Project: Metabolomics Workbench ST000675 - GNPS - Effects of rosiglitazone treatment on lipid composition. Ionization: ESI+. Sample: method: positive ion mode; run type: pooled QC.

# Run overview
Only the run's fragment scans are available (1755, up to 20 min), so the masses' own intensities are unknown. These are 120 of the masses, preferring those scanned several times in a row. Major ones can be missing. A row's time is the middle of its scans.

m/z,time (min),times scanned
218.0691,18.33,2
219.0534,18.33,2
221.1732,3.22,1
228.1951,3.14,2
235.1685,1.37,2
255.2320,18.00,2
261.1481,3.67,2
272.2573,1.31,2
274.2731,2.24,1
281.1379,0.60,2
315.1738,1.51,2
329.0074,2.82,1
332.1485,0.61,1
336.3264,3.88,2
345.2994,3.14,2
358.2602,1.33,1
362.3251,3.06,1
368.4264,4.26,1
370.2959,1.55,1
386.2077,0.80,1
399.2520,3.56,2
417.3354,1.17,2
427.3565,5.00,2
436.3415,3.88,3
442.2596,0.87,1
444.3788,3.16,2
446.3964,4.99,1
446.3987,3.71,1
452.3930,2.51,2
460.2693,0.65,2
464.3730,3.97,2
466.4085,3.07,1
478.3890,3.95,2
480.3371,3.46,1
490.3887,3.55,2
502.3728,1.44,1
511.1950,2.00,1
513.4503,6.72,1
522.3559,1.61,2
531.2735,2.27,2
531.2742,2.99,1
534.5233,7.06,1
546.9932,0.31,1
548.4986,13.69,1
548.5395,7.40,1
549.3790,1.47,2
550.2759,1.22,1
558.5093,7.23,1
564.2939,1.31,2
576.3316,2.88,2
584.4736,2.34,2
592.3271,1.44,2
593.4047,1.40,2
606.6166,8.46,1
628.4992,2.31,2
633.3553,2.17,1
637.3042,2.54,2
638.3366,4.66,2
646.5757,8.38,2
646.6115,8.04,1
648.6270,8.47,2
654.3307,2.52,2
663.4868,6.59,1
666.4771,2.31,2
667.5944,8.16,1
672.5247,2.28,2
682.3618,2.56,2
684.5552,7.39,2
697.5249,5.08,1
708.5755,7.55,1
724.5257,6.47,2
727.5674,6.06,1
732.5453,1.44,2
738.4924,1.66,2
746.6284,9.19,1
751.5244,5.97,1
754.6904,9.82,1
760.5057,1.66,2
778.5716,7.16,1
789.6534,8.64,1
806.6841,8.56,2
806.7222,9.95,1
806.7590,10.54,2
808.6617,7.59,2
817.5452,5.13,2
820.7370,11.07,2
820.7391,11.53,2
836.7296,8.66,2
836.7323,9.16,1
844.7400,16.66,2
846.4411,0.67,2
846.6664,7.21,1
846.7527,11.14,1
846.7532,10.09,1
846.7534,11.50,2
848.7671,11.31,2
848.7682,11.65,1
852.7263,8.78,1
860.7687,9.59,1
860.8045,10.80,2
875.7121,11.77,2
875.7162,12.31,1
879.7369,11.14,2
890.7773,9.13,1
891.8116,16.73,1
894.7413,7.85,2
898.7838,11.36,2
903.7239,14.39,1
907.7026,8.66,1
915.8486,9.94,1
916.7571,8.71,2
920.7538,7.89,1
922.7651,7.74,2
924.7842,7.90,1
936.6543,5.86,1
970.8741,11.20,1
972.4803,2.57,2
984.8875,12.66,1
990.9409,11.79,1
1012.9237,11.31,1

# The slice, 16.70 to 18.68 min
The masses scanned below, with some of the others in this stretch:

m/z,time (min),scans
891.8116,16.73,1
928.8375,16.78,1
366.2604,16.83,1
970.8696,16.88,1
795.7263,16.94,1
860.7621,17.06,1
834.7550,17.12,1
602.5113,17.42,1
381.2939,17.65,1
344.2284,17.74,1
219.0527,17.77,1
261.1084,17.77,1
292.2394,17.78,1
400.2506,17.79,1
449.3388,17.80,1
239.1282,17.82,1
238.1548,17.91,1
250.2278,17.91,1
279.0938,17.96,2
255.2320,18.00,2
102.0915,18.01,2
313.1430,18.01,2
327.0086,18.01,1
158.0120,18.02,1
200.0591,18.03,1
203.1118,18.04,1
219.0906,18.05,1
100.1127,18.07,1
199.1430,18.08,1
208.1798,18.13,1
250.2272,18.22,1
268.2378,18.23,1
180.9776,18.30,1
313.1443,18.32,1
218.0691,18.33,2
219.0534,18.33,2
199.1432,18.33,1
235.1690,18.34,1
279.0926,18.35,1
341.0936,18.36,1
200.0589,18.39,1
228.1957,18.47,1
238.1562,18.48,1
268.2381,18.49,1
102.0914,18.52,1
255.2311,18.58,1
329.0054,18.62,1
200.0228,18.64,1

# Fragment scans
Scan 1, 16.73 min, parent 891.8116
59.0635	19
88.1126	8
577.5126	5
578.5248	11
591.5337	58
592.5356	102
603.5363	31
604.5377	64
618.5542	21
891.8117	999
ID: Best formula C55H103NO6 as [M+NH4]+; not identified further.
Peak formulas, by exact mass:
  88.1126 = C5H14N+
  603.5363 = C39H71O4+
  891.8117 = C55H107N2O6+ precursor

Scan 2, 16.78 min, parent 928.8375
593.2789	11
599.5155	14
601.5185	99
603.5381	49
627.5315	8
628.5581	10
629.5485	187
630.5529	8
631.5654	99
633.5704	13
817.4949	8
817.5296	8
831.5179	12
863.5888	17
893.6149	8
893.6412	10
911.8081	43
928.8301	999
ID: Ion C59H110NO6+, likely [M+NH4]+ of C59H106O6; structure open. Confidence 0.96. Likely class: Glycerolipids.
Peak formulas, by exact mass:
  601.5185 = C39H69O4+
  603.5381 = C39H71O4+
  629.5485 = C41H73O4+
  631.5654 = C41H75O4+
  911.8081 = C59H107O6+ loss of NH3
  928.8301 = C59H110NO6+ precursor

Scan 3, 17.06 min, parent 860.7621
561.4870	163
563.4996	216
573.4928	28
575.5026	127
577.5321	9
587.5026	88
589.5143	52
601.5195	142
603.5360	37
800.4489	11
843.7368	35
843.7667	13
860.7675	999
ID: The ion is C54H102NO6+. Confidence 1.00. Likely class: Glycerolipids.
Peak formulas, by exact mass:
  561.4870 = C36H65O4+
  573.4928 = C37H65O4+
  575.5026 = C37H67O4+
  587.5026 = C38H67O4+
  601.5195 = C39H69O4+
  603.5360 = C39H71O4+
  860.7675 = C54H102NO6+ precursor

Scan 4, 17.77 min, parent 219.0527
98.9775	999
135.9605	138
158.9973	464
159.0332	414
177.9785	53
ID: Reads as metal adduct ion. Confidence 0.60.

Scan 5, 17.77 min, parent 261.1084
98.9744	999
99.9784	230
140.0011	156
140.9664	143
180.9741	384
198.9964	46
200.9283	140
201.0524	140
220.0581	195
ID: Best ion formula, uncertain: C13H18NaO4+. This ion alone may not settle the call.

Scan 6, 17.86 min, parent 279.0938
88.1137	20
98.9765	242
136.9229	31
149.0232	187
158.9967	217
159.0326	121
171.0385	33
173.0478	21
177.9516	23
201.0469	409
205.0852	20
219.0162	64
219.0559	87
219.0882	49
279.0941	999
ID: Triphenylphosphine oxide, O=P(c1ccccc1)(c1ccccc1)c1ccccc1 or a close isomer (C18H15OP, [M+H]+).

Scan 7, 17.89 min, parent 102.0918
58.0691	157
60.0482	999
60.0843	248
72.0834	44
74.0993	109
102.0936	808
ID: Best ion formula, uncertain: C5H12NO+.

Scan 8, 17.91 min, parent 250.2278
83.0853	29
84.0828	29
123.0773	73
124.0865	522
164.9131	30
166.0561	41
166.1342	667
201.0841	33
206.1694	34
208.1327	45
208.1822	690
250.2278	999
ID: Ion C15H28N3+, likely [M+H]+ of C15H27N3; structure open. Confidence 0.86.
Peak formulas, by exact mass:
  83.0853 = C6H11+
  124.0865 = C6H10N3+
  166.1342 = C9H16N3+ loss of C6H12
  208.1822 = C12H22N3+ loss of C3H6
  250.2278 = C15H28N3+ precursor

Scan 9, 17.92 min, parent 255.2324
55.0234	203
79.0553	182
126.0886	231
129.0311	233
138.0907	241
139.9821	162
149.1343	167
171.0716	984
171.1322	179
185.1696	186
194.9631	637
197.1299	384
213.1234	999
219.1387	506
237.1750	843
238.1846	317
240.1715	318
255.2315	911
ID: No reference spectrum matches. No confident formula.

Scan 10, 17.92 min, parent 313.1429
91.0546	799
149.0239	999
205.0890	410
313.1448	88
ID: [M+H]+ of C19H20O4; probably Benzyl butyl phthalate, CCCCOC(=O)c1ccccc1C(=O)OCc1ccccc1 or a near isomer. Confidence 0.81. Likely class: Benzene and substituted derivatives.
Ranked candidates for C19H20O4 [M+H]+:
  Benzyl butyl phthalate, CCCCOC(=O)c1ccccc1C(=O)OCc1ccccc1 (45%)
  something else (55%)
Peak formulas, by exact mass:
  91.0546 = C7H7+
  149.0239 = C8H5O3+
  313.1448 = C19H21O4+ precursor

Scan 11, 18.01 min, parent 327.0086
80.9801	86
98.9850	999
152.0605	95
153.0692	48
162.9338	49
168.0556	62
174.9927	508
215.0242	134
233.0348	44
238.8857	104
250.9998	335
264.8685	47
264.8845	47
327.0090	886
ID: Ion C9H19Cl3O4P+, likely [M+H]+ of C9H18Cl3O4P; structure open.

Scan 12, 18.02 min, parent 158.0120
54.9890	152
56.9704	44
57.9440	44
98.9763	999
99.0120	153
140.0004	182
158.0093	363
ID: Reads as inorganic or metal-containing ion. Confidence 0.80.

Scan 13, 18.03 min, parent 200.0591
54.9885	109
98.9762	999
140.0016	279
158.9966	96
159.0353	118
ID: Reads as calcium adduct ion (CaC7H14NO3+). Confidence 0.58.

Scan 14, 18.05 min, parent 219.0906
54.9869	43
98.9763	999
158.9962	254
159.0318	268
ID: Reads as metal adduct ion. Confidence 0.71.

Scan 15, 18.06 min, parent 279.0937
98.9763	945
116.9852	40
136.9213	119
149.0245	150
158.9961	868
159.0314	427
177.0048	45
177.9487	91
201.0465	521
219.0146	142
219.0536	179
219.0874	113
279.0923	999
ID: The ion is C18H16OP+. Some main peaks are unassigned, so the spectrum may be mixed.

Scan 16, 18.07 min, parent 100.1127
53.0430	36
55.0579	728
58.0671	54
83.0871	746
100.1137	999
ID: The ion is C6H14N+.

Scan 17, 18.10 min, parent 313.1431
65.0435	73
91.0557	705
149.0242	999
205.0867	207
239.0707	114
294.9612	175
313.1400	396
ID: [M+H]+ of C19H20O4; probably Benzyl butyl phthalate, CCCCOC(=O)c1ccccc1C(=O)OCc1ccccc1 or a near isomer. Confidence 0.81. Likely class: Benzene and substituted derivatives.
Ranked candidates for C19H20O4 [M+H]+:
  Benzyl butyl phthalate, CCCCOC(=O)c1ccccc1C(=O)OCc1ccccc1 (45%)
  something else (55%)
Peak formulas, by exact mass:
  149.0242 = C8H5O3+
  205.0867 = C12H13O3+
  239.0707 = C15H11O3+ loss of C4H10O

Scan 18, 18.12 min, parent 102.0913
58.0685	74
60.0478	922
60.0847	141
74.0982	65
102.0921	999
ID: Best ion formula, uncertain: C5H12NO+.

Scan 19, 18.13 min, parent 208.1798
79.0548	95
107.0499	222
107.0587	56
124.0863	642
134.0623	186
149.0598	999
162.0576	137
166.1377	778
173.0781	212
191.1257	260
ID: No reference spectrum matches. No confident formula. Small ions: 79.0548 C6H7+.

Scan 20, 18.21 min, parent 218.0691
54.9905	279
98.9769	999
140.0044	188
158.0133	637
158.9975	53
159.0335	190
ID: Reads as calcium adduct ion (CaC7H16NO4+). Confidence 0.62.

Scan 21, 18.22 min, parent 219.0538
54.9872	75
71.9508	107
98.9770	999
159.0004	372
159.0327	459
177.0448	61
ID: Reads as metal adduct ion. Confidence 0.60.

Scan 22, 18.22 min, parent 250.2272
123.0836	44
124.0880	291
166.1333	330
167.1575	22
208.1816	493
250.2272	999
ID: Ion C15H28N3+, likely [M+H]+ of C15H27N3; structure open. Confidence 0.87.
Peak formulas, by exact mass:
  124.0880 = C6H10N3+
  166.1333 = C9H16N3+ loss of C6H12
  208.1816 = C12H22N3+ loss of C3H6
  250.2272 = C15H28N3+ precursor

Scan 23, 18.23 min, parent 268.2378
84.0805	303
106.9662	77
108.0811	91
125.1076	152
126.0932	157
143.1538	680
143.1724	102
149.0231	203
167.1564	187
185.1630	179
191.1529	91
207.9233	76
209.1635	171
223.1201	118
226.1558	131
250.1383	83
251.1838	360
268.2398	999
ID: Best ion formula, uncertain: C15H30N3O+. This ion alone may not settle the call.

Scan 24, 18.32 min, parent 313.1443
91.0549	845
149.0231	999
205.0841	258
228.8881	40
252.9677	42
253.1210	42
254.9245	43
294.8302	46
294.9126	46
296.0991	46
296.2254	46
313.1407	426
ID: [M+H]+ of C19H20O4; a weak lead is Benzyl butyl phthalate, CCCCOC(=O)c1ccccc1C(=O)OCc1ccccc1 or something close to it. This scan alone may not settle the call. Confidence 0.65.
Peak formulas, by exact mass:
  91.0549 = C7H7+
  149.0231 = C8H5O3+
  313.1407 = C19H21O4+ precursor

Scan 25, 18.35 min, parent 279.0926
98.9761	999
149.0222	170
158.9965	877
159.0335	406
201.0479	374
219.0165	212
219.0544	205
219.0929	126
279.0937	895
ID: The ion is C18H16OP+. Some main peaks are unassigned, so the spectrum may be mixed.

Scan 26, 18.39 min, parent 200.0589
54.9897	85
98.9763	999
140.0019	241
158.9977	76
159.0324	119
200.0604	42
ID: Reads as calcium adduct ion (CaC7H14NO3+). Confidence 0.58.

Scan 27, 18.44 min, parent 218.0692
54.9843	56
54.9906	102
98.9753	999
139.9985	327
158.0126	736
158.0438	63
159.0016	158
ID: Reads as calcium adduct ion (CaC7H16NO4+). Confidence 0.62.

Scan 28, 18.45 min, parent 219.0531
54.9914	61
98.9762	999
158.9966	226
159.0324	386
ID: Reads as metal adduct ion. Confidence 0.60.

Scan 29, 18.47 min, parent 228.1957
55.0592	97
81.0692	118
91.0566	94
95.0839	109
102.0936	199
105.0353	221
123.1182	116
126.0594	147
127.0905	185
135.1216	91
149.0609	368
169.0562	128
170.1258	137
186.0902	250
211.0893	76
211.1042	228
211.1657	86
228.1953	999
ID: Best ion formula, uncertain: C13H26NO2+.

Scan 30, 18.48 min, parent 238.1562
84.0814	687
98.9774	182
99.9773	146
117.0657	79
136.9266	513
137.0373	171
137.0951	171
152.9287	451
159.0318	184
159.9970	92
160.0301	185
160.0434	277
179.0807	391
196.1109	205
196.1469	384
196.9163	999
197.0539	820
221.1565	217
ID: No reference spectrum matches. No confident formula. Precursor loses C2H2O to 196.1469, C3H6 to 196.1109. Small ions: 117.0657 C4H9N2O2+, 84.0814 C5H10N+.

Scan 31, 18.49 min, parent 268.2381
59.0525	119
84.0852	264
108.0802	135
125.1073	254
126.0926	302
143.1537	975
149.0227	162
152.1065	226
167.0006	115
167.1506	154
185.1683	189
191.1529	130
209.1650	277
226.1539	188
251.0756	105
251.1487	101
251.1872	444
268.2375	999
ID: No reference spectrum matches. No confident formula. Precursor loses C3H9N to 209.1650. Small ions: 143.1537 C8H19N2+, 126.0926 C7H12NO+, 125.1073 C7H13N2+.

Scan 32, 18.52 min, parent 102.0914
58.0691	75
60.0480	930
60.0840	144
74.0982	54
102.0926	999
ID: Best ion formula, uncertain: C5H12NO+.

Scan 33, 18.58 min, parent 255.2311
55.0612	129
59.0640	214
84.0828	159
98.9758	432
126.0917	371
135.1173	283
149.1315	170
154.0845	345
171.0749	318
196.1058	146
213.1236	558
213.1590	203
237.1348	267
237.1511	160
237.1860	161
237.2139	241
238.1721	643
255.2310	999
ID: The ion is C16H31O2+. This scan alone may not settle the call.

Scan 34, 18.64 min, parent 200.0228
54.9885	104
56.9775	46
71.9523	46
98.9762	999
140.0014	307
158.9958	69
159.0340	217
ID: Reads as calcium adduct ion (CaC6H10NO4+). Confidence 0.80.

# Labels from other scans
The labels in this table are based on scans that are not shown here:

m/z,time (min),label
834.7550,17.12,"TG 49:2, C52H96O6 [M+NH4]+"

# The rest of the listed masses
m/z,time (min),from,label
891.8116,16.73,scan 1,probably C55H103NO6 [M+NH4]+
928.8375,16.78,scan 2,probably C59H106O6 [M+NH4]+
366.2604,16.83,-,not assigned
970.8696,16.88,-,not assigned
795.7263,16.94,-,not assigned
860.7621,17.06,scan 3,C54H102NO6+
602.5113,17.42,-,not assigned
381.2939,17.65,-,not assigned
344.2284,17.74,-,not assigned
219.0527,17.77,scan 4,probably a metal adduct ion
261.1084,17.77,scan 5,tentatively C13H18NaO4+
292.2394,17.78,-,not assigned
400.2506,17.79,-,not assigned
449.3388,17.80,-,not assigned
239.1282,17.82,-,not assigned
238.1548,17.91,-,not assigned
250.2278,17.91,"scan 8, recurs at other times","probably C15H27N3 [M+H]+ (perhaps background, or a peak's tail)"
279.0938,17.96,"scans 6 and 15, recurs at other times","likely Triphenylphosphine oxide or an isomer, C18H15OP [M+H]+, usually a lab contaminant (perhaps background, or a peak's tail)"
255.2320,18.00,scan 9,not assigned
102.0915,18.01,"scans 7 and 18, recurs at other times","tentatively C5H12NO+ (perhaps background, or a peak's tail)"
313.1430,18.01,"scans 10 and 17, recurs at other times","likely Benzyl butyl phthalate or an isomer, C19H20O4 [M+H]+, usually a lab contaminant (perhaps background, or a peak's tail)"
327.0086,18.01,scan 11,probably C9H18Cl3O4P [M+H]+
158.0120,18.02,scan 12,probably an inorganic or metal-containing ion
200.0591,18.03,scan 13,probably a calcium adduct ion
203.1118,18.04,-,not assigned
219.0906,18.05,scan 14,probably a metal adduct ion
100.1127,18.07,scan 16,probably C6H14N+
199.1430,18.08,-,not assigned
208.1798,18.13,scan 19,not assigned
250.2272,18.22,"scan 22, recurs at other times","probably C15H27N3 [M+H]+ (perhaps background, or a peak's tail)"
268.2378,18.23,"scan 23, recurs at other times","tentatively C15H30N3O+ (perhaps background, or a peak's tail)"
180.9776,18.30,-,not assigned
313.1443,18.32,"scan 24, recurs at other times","tentatively Benzyl butyl phthalate or an isomer, C19H20O4 [M+H]+, usually a lab contaminant (perhaps background, or a peak's tail)"
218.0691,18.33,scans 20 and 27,probably a calcium adduct ion
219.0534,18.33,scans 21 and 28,probably a metal adduct ion
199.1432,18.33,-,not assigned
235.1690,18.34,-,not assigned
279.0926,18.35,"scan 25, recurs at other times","probably C18H16OP+ (the spectrum may be mixed) (perhaps background, or a peak's tail)"
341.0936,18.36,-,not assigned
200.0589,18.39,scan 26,probably a calcium adduct ion
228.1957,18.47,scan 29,tentatively C13H26NO2+
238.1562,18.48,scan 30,not assigned
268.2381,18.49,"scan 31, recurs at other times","not assigned (perhaps background, or a peak's tail)"
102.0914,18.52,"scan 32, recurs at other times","tentatively C5H12NO+ (perhaps background, or a peak's tail)"
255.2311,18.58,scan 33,probably C16H31O2+
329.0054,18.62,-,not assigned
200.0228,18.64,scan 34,probably a calcium adduct ion